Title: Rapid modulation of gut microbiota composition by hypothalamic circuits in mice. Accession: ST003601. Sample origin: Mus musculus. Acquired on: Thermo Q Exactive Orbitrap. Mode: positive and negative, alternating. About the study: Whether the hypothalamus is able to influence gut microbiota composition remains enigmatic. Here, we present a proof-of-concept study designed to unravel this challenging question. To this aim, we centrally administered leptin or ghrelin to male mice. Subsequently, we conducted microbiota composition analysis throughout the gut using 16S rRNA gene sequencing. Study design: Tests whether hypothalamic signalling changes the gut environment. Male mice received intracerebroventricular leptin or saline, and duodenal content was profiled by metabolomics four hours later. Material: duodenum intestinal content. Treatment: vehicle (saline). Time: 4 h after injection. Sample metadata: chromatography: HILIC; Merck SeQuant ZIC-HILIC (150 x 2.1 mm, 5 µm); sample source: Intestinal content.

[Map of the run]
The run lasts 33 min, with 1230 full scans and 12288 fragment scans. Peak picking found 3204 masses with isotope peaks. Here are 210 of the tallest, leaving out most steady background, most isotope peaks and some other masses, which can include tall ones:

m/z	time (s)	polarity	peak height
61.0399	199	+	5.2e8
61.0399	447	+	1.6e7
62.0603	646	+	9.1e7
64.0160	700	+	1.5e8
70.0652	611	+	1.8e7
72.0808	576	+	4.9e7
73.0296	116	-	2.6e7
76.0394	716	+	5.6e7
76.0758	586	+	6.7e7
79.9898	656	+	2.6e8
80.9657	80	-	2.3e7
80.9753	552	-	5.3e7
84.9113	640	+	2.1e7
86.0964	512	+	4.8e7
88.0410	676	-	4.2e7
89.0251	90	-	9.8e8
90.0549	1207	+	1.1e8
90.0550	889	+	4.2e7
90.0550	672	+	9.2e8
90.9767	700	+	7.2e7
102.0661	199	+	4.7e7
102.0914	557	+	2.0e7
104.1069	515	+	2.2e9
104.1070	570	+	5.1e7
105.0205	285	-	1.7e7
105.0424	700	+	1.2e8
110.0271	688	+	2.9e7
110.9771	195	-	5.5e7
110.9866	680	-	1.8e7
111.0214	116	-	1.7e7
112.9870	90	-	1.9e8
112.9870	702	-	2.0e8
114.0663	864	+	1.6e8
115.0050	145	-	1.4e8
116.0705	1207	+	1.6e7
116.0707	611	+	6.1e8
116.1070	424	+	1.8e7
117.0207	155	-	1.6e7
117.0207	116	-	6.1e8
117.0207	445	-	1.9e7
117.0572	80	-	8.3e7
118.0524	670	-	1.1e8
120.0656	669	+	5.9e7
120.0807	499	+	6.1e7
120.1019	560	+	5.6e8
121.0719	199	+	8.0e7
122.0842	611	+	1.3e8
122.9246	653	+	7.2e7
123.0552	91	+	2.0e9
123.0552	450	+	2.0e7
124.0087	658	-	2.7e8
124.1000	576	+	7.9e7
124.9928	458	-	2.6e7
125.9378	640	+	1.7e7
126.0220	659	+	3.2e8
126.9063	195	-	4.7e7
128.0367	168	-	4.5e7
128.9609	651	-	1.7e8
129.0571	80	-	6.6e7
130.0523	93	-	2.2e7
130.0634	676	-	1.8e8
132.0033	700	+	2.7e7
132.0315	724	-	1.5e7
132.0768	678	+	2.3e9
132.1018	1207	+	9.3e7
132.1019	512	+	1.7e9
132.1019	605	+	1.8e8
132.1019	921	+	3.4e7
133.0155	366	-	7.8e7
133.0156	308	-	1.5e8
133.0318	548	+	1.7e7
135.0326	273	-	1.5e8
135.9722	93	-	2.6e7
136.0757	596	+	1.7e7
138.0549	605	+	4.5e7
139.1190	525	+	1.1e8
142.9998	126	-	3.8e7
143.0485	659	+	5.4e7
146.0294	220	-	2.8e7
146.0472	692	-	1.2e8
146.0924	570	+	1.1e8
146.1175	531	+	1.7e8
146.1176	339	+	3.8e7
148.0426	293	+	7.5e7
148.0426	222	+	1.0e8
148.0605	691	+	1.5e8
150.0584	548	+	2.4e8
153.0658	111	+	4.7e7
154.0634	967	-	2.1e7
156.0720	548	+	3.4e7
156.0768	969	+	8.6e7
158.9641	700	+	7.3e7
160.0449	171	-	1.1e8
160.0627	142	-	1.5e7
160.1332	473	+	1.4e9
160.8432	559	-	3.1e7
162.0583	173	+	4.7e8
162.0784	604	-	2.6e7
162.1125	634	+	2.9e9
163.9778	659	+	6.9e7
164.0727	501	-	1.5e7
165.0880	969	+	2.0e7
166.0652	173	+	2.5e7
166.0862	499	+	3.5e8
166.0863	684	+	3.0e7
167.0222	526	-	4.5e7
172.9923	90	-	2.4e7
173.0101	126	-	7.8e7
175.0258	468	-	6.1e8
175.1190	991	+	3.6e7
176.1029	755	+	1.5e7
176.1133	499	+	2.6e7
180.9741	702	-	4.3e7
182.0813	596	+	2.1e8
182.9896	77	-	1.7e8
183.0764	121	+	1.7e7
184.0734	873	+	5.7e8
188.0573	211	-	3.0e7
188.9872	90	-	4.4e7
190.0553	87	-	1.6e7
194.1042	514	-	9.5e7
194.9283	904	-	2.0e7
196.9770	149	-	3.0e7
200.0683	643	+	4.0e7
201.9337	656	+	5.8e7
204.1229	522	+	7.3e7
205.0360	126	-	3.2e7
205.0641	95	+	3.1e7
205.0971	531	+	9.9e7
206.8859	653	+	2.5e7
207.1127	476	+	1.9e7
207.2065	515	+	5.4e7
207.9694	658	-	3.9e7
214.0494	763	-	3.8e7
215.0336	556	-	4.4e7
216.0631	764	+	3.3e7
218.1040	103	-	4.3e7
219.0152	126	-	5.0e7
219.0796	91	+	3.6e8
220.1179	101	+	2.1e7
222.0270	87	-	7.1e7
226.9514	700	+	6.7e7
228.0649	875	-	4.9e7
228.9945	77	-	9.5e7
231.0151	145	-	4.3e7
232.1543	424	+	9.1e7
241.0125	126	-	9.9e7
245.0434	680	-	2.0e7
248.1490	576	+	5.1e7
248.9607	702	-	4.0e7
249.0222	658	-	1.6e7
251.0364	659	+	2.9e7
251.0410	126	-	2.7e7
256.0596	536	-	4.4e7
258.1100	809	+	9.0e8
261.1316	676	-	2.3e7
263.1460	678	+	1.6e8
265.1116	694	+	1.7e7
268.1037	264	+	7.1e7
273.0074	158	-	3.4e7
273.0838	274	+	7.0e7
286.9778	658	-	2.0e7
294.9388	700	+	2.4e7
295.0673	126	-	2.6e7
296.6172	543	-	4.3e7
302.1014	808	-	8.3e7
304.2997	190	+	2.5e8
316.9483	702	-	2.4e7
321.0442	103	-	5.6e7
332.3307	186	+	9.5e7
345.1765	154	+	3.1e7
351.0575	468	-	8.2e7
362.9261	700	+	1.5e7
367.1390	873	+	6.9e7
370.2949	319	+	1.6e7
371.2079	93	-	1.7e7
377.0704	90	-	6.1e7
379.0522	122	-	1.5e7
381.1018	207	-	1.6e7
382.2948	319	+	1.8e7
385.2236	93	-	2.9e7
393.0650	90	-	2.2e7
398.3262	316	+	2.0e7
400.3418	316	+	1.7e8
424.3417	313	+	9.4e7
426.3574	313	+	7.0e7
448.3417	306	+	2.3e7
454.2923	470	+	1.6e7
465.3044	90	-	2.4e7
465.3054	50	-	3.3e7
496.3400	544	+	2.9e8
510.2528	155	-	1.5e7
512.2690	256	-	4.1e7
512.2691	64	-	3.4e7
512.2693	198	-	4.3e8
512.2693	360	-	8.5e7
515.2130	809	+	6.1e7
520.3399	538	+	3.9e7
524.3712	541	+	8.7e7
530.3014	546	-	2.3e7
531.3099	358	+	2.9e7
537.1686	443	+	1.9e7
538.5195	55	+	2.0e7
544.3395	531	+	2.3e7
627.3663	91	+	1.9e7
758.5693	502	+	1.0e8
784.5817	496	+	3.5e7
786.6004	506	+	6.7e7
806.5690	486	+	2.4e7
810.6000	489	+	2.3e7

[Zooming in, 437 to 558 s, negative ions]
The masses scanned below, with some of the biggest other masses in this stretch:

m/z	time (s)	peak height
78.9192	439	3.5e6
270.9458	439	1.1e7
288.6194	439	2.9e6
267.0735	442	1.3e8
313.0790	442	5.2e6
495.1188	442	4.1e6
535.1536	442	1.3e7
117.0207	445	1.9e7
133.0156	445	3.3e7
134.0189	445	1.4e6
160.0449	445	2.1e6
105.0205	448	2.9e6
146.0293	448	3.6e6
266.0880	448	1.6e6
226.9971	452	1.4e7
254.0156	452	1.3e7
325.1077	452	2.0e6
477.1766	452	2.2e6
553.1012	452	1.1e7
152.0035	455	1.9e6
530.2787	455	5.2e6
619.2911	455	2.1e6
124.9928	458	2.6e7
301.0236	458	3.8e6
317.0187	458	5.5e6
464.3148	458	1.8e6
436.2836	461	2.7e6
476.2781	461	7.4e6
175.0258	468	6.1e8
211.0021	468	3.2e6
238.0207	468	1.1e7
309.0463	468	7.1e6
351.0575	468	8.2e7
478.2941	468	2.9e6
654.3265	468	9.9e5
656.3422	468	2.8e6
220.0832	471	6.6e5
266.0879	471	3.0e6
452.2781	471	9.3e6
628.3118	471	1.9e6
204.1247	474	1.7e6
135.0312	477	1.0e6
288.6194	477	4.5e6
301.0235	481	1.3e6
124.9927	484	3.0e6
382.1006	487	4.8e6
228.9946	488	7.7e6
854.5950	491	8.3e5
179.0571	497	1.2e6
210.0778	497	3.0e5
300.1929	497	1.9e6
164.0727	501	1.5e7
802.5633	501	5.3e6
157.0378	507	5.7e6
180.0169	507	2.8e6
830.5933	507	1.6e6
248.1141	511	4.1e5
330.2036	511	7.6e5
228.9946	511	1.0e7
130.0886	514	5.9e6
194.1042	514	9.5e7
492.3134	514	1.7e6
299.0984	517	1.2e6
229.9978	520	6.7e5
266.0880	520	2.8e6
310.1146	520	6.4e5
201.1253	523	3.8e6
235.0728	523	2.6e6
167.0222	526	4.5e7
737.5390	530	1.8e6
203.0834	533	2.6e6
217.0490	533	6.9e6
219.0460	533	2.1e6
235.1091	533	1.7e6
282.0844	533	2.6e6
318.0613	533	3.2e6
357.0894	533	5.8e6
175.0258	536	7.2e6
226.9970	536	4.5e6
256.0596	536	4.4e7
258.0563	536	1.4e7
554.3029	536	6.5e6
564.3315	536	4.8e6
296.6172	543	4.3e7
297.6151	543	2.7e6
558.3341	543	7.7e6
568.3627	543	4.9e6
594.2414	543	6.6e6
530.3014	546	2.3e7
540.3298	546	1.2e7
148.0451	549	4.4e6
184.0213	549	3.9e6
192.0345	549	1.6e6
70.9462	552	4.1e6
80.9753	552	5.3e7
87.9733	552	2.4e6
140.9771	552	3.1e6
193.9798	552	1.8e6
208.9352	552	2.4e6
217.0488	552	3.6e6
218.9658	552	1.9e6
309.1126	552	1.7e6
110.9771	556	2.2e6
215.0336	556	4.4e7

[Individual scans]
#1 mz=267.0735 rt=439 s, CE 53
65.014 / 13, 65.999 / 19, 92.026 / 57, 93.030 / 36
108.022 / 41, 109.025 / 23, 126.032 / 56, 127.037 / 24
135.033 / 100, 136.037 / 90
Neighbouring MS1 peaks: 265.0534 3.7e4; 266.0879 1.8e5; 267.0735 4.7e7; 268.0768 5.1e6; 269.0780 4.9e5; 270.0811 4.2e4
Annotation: [M-H]- of C10H12N4O5, probably Inosine, O=c1nc[nH]c2c1ncn2C1OC(CO)C(O)C1O. Class: Purine nucleosides.
Chance of each structure for C10H12N4O5 [M-H]-: Inosine, O=c1nc[nH]c2c1ncn2C1OC(CO)C(O)C1O 72%; 2-(hydroxymethyl)-5-(7H-purin-6-yloxy)oxolane-3,4-diol, OCC1OC(Oc2ncnc3nc[nH]c23)C(O)C1O 4%; other 24%
Peak formulas, by exact mass: 65.014: C3HN2-; 65.999: C3NO-; 92.026: C4H2N3-; 108.022: C6H4O2-•; 126.032: C6H6O3-•; 135.033: C7H5NO2-•

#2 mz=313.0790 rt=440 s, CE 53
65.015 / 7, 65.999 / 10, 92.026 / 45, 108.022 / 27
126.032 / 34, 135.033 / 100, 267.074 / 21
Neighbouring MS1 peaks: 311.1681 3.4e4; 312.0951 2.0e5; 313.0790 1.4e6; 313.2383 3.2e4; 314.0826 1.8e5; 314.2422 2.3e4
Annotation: Appears at about the same time as scan 1, and together they fit one molecule, C10H12N4O5, as [M-H]- there and [M+HCOO]- here. That would make the ion C11H13N4O7-.
Peak formulas, by exact mass: 65.015: C3HN2-; 65.999: C3NO-; 92.026: C4H2N3-; 108.022: C6H4O2-•; 126.032: C6H6O3-•; 135.033: C7H5NO2-•; 267.074: C10H11N4O5- (CH2O2 lost)

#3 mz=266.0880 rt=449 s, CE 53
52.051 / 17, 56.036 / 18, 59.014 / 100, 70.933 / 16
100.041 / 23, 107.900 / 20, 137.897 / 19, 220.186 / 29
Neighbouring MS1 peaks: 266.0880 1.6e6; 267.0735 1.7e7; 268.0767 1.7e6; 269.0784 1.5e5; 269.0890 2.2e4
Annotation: The ion is C9H16NO8-.
Peak formulas, by exact mass: 59.014: C2H3O2-; 100.041: C4H6NO2-

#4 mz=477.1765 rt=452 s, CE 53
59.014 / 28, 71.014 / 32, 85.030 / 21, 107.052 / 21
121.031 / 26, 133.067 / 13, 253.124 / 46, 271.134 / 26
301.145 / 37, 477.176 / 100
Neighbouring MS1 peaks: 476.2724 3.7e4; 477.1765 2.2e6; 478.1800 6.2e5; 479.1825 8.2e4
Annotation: C24H29O10-; most likely C24H30O10 as [M-H]-. No structure assigned.
Chance of each structure for C24H30O10 [M-H]-: Enterodiol glucuronide, O=C(O)C1OC(Oc2cccc(CC(CO)C(CO)Cc3cccc(O)c3)c2)C(O)C(O)C1O 49%; other 51%
Peak formulas, by exact mass: 59.014: C2H3O2-; 71.014: C3H3O2-; 85.030: C4H5O2-; 253.124: C17H17O2-; 271.134: C17H19O3-; 301.145: C18H21O4-; 477.176: C24H29O10- (precursor)

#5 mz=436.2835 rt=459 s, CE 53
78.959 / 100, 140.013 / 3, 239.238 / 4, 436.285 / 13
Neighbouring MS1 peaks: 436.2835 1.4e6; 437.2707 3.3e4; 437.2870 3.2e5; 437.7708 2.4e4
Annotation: C21H43NO6P-; most likely C21H44NO6P as [M-H]-. No structure assigned.
Peak formulas, by exact mass: 78.959: O3P-; 436.285: C21H43NO6P- (precursor)

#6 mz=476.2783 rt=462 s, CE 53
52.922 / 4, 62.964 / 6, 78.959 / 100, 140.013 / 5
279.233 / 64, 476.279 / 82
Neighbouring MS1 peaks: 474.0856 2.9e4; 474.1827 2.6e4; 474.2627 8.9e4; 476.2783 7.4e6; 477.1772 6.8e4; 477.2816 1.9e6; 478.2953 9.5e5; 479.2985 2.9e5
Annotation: LPE 18:2, C23H44NO7P, [M-H]-; lysophosphatidylethanolamine by its class-specific fragments. The chain is known only by its carbons and double bonds.
Peak formulas, by exact mass: 78.959: O3P-; 140.013: C2H7NO4P-; 279.233: C18H31O2-; 476.279: C23H43NO7P- (precursor)

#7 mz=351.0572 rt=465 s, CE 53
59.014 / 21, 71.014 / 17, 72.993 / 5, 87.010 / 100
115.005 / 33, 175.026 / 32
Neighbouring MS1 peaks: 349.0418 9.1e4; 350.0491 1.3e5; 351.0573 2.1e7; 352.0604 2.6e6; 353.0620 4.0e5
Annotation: The ion is C12H15O12-.
Peak formulas, by exact mass: 59.014: C2H3O2-; 71.014: C3H3O2-; 72.993: C2HO3-; 87.010: C3H3O3-; 175.026: C6H7O6-

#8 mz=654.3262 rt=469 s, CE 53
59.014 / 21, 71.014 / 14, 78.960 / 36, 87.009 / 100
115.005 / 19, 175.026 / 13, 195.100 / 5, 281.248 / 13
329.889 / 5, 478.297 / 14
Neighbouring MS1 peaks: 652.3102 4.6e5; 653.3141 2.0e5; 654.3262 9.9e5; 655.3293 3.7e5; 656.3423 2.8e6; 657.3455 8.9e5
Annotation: By mass alone: 71.014 C3H3O2-, 59.014 C2H3O2-.

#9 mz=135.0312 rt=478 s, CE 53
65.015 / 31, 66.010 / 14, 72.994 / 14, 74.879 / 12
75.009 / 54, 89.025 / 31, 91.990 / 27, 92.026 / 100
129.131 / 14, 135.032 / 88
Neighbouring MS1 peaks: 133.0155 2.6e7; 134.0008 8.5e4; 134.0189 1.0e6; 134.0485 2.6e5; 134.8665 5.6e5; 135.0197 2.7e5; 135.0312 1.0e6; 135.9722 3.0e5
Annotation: Tentative composition C5H3N4O-. This spectrum alone may not be enough to confirm it.

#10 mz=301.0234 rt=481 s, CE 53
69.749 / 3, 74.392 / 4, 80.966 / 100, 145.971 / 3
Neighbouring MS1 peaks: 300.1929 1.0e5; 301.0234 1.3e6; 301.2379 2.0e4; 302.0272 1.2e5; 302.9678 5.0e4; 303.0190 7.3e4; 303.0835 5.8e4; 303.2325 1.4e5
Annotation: Tentative composition C8H13O10S-. A better scan would help confirm this.
Peak formulas, by exact mass: 80.966: HO3S-

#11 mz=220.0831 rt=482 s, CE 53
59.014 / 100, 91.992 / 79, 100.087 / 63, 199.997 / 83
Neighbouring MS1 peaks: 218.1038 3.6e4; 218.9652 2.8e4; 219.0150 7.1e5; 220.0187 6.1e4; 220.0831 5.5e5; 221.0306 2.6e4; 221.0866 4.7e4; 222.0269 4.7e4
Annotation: Tentative composition C8H14NO6-. Another ion of the same compound would help confirm this. Much of the strong signal is not assigned to this ion.

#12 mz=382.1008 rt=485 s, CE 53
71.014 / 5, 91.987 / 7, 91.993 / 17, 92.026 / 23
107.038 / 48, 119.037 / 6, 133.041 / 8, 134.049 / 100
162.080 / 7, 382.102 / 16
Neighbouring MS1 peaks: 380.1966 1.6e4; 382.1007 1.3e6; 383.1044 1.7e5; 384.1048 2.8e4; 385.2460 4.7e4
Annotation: The ion is C14H16N5O8-. Class: Purine nucleosides.
Chance of each structure for C14H17N5O8 [M-H]-: S-N6-succinyladenosine, O=C(O)CC(Nc1ncnc2c1ncn2C1OC(CO)C(O)C1O)C(=O)O 37%; other 63%
Peak formulas, by exact mass: 71.014: C3H3O2-; 92.026: C4H2N3-; 107.038: C6H5NO-•; 133.041: C7H5N2O-; 134.049: C7H6N2O-•; 162.080: C7H8N5-; 382.102: C14H16N5O8- (precursor)

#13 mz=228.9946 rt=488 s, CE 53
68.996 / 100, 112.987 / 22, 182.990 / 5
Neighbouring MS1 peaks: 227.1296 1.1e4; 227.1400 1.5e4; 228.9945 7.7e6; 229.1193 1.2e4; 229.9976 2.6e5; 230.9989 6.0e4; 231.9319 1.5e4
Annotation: Tentative composition C4H3F6O4-.
Peak formulas, by exact mass: 68.996: CF3-

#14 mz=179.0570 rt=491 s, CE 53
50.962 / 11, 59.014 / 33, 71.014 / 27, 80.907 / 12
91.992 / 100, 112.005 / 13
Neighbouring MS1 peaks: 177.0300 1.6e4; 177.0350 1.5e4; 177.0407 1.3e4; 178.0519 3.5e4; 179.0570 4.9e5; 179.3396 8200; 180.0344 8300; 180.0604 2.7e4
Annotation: By mass alone: 71.014 C3H3O2-, 59.014 C2H3O2-.

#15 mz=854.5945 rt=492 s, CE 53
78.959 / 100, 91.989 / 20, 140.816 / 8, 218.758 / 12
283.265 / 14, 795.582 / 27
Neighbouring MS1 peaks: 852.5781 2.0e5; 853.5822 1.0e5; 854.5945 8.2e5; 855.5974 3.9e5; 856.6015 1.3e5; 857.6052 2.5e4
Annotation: C47H85NO10P-; most likely C46H84NO8P as [M+HCOO]-. No structure assigned. A better scan would help confirm this.
Peak formulas, by exact mass: 78.959: O3P-; 283.265: C18H35O2-

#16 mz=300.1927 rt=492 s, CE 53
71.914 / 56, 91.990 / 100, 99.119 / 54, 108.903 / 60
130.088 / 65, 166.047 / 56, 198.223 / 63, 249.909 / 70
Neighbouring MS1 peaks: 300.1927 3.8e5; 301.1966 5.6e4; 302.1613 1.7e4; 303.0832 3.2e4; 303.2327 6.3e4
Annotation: The ion is C14H26N3O4-. A better scan would help confirm this. Much of the strong signal is not assigned to this ion.

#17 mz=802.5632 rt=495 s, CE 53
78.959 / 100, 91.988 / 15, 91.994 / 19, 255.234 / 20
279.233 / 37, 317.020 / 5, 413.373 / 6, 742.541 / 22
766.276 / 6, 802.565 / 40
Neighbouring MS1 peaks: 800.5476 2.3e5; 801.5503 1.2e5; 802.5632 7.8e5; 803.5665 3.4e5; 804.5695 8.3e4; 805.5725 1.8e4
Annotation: [M+HCOO]- of PC 16:0_18:2, C42H80NO8P (rule-based lipid annotation).
Peak formulas, by exact mass: 78.959: O3P-; 279.233: C18H31O2-; 742.541: C41H77NO8P- (C2H4O2 lost); 802.565: C43H81NO10P- (precursor)

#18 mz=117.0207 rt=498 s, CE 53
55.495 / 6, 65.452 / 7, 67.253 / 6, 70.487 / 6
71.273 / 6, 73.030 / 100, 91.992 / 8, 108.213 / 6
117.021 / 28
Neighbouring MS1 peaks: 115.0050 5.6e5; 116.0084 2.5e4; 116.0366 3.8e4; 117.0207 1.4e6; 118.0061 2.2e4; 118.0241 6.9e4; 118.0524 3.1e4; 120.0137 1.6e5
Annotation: Tentative composition C5HN4-. Another ion of the same compound would help confirm this.

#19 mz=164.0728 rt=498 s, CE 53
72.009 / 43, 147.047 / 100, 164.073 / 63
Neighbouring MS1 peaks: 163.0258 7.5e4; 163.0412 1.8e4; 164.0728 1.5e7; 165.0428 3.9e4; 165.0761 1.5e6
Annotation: Losses from the precursor: NH3 to 147.047. By mass alone: 72.009 C2H2NO2-.

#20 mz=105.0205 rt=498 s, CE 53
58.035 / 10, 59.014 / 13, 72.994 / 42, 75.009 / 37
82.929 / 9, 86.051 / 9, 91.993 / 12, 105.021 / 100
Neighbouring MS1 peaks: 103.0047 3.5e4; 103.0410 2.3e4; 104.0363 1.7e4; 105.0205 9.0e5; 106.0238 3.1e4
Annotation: Losses from the precursor: CH2O to 75.009, CH4O to 72.994. By mass alone: 59.014 C2H3O2-.

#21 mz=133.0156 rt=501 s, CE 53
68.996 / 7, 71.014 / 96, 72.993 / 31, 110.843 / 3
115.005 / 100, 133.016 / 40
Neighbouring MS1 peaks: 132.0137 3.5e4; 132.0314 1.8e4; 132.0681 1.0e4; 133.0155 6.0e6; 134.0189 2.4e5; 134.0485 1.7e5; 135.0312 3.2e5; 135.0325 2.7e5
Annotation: Tentative composition C5HN4O-. A better scan would help confirm this.

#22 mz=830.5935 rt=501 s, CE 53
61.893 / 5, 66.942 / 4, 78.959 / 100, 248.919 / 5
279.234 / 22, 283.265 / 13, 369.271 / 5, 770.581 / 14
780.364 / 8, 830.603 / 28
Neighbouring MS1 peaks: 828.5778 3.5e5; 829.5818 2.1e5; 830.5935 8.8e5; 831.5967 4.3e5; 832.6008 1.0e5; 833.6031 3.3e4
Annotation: Tentatively the lipid PC 36:2 (C44H84NO8P, [M+HCOO]-).
Peak formulas, by exact mass: 78.959: O3P-; 279.234: C18H31O2-; 283.265: C18H35O2-

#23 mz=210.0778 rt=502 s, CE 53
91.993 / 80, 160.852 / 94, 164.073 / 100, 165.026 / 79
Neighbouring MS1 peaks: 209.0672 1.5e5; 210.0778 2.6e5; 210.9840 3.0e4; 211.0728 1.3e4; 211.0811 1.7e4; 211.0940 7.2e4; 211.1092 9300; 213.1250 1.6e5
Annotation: Tentative composition C10H12NO4-. Another ion of the same compound would help confirm this. Much of the strong signal is not assigned to this ion.

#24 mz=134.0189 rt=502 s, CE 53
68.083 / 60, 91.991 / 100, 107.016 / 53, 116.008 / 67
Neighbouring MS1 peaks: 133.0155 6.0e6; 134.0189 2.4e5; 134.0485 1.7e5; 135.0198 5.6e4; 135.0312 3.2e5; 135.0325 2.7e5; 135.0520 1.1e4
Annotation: Tentative composition C5HN4O-. What was isolated is the M+1 isotope of that ion.

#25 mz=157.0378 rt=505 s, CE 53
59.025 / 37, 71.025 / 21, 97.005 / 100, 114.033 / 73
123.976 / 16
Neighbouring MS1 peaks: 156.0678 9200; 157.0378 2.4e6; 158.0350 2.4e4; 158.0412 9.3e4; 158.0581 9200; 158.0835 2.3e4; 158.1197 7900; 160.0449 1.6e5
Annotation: The ion is C4H5N4O3-.
Peak formulas, by exact mass: 71.025: C2H3N2O- (C2H2N2O2 lost); 97.005: C3HN2O2- (CH4N2O lost)

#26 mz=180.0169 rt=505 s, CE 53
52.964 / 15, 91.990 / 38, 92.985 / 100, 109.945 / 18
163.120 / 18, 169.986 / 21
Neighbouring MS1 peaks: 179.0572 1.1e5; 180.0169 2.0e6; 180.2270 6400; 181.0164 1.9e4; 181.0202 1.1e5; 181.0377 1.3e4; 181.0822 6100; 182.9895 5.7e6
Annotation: Reads as inorganic or metal-containing ion.

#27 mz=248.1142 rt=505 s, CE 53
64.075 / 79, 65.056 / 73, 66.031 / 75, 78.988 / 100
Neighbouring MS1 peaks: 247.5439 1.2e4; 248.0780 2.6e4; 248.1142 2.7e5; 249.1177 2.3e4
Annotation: The ion is C10H18NO6-. A better scan would help confirm this. Much of the strong signal is not assigned to this ion.

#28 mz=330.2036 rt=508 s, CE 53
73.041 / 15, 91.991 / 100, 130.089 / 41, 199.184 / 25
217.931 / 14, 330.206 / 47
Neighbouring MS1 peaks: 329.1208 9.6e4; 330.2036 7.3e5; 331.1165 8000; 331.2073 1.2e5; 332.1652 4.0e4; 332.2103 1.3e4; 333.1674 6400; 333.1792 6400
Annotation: C15H28N3O5-; most likely C15H29N3O5 as [M-H]-. No structure assigned. Class: Carboxylic acids and derivatives.
Peak formulas, by exact mass: 73.041: C2H5N2O-; 330.206: C15H28N3O5- (precursor)

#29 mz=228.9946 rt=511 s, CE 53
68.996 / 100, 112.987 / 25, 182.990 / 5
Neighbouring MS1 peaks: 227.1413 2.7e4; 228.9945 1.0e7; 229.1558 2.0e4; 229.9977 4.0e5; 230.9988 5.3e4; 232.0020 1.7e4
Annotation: Tentative composition C4H3F6O4-.
Peak formulas, by exact mass: 68.996: CF3-; 182.990: C3HF6O2- (CH2O2 lost)

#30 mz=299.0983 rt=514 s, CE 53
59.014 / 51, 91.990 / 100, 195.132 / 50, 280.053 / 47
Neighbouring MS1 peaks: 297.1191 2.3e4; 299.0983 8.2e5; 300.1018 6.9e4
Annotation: Tentative composition C10H19O10-.
Peak formulas, by exact mass: 59.014: C2H3O2-

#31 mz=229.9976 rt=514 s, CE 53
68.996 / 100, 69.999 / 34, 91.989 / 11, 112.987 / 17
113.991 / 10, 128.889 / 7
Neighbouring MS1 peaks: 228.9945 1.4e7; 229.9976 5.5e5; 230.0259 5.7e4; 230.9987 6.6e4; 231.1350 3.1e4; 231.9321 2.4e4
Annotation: Tentative composition C4H3F6O4-. What was isolated is the M+1 isotope of that ion.

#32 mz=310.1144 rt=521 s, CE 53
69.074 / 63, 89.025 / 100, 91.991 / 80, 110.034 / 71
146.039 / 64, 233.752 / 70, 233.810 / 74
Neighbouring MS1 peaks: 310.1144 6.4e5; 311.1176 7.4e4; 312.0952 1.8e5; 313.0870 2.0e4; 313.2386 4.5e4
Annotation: Tentative composition C11H20NO9-. Much of the strong signal is not assigned to this ion.

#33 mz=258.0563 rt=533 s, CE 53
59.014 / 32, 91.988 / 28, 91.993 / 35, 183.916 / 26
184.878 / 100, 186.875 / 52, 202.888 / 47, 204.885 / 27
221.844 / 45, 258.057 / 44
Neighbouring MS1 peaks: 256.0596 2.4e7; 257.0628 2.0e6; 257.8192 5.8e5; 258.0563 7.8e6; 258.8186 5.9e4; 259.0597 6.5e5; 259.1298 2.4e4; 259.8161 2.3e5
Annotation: Reads as inorganic or metal-containing ion.

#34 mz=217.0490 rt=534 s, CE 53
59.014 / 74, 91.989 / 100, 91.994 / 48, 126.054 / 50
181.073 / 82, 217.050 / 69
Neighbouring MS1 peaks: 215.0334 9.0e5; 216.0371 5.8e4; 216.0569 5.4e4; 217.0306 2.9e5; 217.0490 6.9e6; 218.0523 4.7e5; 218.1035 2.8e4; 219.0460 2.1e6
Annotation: Tentative composition C6H14ClO6-. A better scan would help confirm this.

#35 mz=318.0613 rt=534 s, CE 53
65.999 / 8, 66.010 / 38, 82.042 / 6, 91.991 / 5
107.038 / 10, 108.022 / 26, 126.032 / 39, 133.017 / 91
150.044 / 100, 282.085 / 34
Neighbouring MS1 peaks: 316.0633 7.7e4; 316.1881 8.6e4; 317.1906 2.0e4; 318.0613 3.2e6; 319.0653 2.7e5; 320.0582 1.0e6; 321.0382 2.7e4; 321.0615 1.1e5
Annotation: [M+Cl]- of C10H13N5O5, probably Guanosine, Nc1nc2c(ncn2C2OC(CO)C(O)C2O)c(=O)[nH]1. Class: Purine nucleosides.
Chance of each structure for C10H13N5O5 [M+Cl]-: Guanosine, Nc1nc2c(ncn2C2OC(CO)C(O)C2O)c(=O)[nH]1 84%; 7-beta-Ribofuranosylguanine, Nc1nc2ncn(C3OC(CO)C(O)C3O)c2c(=O)[nH]1 3%; other 13%
Peak formulas, by exact mass: 65.999: C3NO-; 91.991: C2H3ClNO-; 107.038: C3H8ClN2-; 108.022: C3H7ClNO-; 126.032: C3H9ClNO2-; 133.017: C4H6ClN2O-; 150.044: C4H9ClN3O-; 282.085: C10H12N5O5- (HCl lost)

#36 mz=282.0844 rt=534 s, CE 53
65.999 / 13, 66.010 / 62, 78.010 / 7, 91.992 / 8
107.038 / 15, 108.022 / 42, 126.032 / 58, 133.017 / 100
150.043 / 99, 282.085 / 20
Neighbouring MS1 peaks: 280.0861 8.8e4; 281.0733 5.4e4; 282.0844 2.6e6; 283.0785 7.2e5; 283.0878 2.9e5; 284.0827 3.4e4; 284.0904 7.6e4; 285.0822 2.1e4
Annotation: Appears at about the same time as scan 35, and the two masses fit one molecule, C10H13N5O5, as [M+Cl]- there and [M-H]- here. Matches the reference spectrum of Guanosine. Formula C10H13N5O5, ion [M-H]-, structure Nc1nc(=O)c2ncn(C3OC(CO)C(O)C3O)c2[nH]1.
Peak formulas, by exact mass: 65.999: C3NO-; 78.010: C3N3-; 107.038: C6H5NO-•; 108.022: C6H4O2-•; 126.032: C6H6O3-•; 150.043: C7H6N2O2-•; 282.085: C10H12N5O5- (precursor)

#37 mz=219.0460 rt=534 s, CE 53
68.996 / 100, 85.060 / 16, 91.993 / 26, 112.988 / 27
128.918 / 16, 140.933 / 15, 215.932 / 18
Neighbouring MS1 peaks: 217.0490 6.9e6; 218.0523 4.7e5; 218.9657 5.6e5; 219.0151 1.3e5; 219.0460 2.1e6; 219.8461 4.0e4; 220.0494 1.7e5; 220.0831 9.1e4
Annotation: Tentative composition C6H14ClO6-. What was isolated is the M+2 isotope of that ion.

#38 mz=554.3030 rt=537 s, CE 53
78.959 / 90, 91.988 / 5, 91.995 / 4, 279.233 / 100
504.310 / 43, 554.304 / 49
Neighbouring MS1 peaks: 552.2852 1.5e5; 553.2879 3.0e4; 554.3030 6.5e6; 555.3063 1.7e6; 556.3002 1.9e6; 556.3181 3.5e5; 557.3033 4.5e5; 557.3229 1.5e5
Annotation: Tentatively the lipid LPC 18:2 (C26H50NO7P, [M+Cl]-). A better scan would help confirm this.
Peak formulas, by exact mass: 279.233: C18H31O2-; 554.304: C26H50ClNO7P- (precursor)

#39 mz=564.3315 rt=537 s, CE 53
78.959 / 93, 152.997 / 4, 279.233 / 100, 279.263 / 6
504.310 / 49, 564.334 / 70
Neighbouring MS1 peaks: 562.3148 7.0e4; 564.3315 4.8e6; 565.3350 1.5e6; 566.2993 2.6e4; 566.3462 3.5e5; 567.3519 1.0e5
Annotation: Comes out with scan 38, and together they fit one molecule, C26H50NO7P, as [M+Cl]- there and [M+HCOO]- here. [M+HCOO]- of LPC 18:2, C26H50NO7P (rule-based lipid annotation).
Peak formulas, by exact mass: 78.959: O3P-; 279.233: C18H31O2-; 504.310: C25H47NO7P- (C2H4O2 lost); 564.334: C27H51NO9P- (precursor)

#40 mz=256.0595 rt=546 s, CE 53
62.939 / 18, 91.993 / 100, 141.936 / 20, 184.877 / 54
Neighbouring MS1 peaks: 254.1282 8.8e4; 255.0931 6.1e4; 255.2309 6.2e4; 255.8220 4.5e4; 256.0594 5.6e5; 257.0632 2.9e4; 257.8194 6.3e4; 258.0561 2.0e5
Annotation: Reads as inorganic or metal-containing ion. A better scan would help confirm this.

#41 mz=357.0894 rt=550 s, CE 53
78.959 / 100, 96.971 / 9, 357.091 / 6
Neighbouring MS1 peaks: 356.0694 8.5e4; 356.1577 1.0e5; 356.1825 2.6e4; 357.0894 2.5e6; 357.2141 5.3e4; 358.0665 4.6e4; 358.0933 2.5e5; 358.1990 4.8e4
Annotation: [M-H]- of C11H23N2O7PS, probably Phosphopantetheine, CC(C)(COP(=O)(O)O)C(O)C(=O)NCCC(=O)NCCS. Class: Organic phosphoric acids and derivatives.
Chance of each structure for C11H23N2O7PS [M-H]-: Phosphopantetheine, CC(C)(COP(=O)(O)O)C(O)C(=O)NCCC(=O)NCCS 79%; other 21%
Peak formulas, by exact mass: 78.959: O3P- metaphosphate; 96.971: H2O4P- dihydrogen phosphate; 357.091: C11H22N2O7PS- (precursor)

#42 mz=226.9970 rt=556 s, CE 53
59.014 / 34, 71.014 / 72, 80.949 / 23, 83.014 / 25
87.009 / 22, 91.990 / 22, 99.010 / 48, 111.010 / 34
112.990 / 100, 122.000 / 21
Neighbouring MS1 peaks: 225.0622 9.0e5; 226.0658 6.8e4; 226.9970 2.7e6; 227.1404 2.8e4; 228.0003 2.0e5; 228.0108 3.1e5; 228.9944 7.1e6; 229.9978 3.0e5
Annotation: Probably not a sample metabolite as such: magnesium adduct ion, MgC8H8O4Cl-.

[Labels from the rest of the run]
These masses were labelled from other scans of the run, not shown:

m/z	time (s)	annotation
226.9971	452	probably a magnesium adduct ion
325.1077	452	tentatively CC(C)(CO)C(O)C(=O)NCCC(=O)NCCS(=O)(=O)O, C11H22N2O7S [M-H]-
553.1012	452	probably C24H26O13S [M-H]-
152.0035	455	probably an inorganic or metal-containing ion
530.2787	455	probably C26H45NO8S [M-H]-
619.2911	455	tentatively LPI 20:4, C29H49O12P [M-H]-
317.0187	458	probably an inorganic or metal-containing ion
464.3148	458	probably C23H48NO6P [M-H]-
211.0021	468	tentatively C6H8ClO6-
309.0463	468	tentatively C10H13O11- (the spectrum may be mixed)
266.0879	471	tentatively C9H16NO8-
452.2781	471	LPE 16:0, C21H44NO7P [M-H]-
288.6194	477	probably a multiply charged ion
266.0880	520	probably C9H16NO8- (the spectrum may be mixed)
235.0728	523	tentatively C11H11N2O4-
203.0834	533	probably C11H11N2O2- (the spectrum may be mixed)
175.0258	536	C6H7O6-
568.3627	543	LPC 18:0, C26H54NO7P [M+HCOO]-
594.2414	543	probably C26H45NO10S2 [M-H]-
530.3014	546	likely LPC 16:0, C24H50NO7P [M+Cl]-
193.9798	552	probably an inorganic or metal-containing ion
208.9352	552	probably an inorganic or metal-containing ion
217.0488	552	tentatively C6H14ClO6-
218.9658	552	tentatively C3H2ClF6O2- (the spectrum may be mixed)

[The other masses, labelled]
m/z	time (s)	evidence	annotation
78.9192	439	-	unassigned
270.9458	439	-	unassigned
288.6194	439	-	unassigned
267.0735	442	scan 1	likely Inosine, C10H12N4O5 [M-H]-
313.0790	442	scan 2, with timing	probably [M+HCOO]- of the molecule that gives 267.0735 (likely Inosine)
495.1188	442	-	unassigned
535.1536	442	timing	probably [2M-H]- of the molecule that gives 267.0735 (likely Inosine)
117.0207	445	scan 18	tentatively C5HN4-
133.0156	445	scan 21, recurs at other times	tentatively C5HN4O- (perhaps background, or a peak's tail)
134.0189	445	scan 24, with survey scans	probably an isotope peak of 133.0156
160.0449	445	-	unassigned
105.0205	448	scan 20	unassigned
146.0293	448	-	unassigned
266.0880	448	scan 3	C9H16NO8-
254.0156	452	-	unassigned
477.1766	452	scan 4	probably C24H30O10 [M-H]-
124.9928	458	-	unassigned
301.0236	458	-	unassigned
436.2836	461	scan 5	probably C21H44NO6P [M-H]-
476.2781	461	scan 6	LPE 18:2, C23H44NO7P [M-H]-
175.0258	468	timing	probably [M-H]- of the molecule that gives 211.0021 (tentatively C6H8O6)
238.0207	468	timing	probably [M+NO3]- of the molecule that gives 211.0021 (tentatively C6H8O6)
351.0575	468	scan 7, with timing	probably [2M-H]- of the molecule that gives 211.0021 (tentatively C6H8O6)
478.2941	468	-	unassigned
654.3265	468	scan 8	unassigned
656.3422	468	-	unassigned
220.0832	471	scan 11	tentatively C8H14NO6- (the spectrum may be mixed)
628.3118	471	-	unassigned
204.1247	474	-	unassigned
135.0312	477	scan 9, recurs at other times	tentatively C5H3N4O- (perhaps background, or a peak's tail)
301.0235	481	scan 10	tentatively C8H13O10S-
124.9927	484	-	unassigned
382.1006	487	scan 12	C14H16N5O8-
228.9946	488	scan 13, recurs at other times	tentatively C4H3F6O4- (perhaps background, or a peak's tail)
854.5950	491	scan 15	probably C46H84NO8P [M+HCOO]-
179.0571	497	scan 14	unassigned
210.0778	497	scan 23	tentatively C10H12NO4- (the spectrum may be mixed)
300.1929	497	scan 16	probably C14H26N3O4- (the spectrum may be mixed)
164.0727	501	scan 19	unassigned
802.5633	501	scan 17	PC 16:0_18:2, C42H80NO8P [M+HCOO]-
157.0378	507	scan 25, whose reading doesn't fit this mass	unassigned
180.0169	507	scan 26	probably an inorganic or metal-containing ion
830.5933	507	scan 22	tentatively PC 36:2, C44H84NO8P [M+HCOO]-
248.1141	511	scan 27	probably C10H18NO6- (the spectrum may be mixed)
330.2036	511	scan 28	probably C15H29N3O5 [M-H]-
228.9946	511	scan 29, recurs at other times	tentatively C4H3F6O4- (perhaps background, or a peak's tail)
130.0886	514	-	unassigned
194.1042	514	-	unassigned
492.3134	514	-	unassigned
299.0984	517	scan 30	tentatively C10H19O10-
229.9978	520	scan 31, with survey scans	probably an isotope peak of 226.9970
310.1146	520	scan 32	tentatively C11H20NO9- (the spectrum may be mixed)
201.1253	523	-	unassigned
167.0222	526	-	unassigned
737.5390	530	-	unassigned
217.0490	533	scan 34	tentatively C6H14ClO6-
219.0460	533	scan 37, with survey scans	probably an isotope peak of 217.0490
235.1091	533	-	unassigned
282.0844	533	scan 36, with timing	probably [M-H]- of the molecule that gives 318.0613 (likely Guanosine)
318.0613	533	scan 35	likely Guanosine, C10H13N5O5 [M+Cl]-
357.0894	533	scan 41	likely Phosphopantetheine, C11H23N2O7PS [M-H]-
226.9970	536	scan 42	probably a magnesium adduct ion
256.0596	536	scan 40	probably an inorganic or metal-containing ion
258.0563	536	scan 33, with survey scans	probably an isotope peak of 256.0596
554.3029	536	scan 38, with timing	probably [M+Cl]- of the molecule that gives 564.3315 (LPC 18:2)
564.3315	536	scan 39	LPC 18:2, C26H50NO7P [M+HCOO]-
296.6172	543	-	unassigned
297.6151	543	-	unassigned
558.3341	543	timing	probably [M+Cl]- of the molecule that gives 568.3627 (LPC 18:0)
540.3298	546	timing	probably [M+HCOO]- of the molecule that gives 530.3014 (likely LPC 16:0)
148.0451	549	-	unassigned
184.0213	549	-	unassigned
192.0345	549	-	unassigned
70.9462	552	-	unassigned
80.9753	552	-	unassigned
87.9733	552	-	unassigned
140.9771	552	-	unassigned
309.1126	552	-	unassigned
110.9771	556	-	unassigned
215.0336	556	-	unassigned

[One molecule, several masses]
- At 442 s, 3 masses probably come from one molecule, likely Inosine (C10H12N4O5): 267.0735 [M-H]-, 313.0790 [M+HCOO]- and 535.1536 [2M-H]-.
- At 468 s, 4 masses probably come from one molecule, C6H8O6: 211.0021 [M+Cl]-, 175.0258 [M-H]-, 238.0207 [M+NO3]- and 351.0575 [2M-H]-.
- At 533 s, 2 masses probably come from one molecule, likely Guanosine (C10H13N5O5): 318.0613 [M+Cl]- and 282.0844 [M-H]-.
- At 536 s, 2 masses probably come from one molecule, LPC 18:2 (C26H50NO7P): 564.3315 [M+HCOO]- and 554.3029 [M+Cl]-.
- At 543 s, 2 masses probably come from one molecule, LPC 18:0 (C26H54NO7P): 568.3627 [M+HCOO]- and 558.3341 [M+Cl]-.
- At 546 s, 2 masses probably come from one molecule, likely LPC 16:0 (C24H50NO7P): 530.3014 [M+Cl]- and 540.3298 [M+HCOO]-.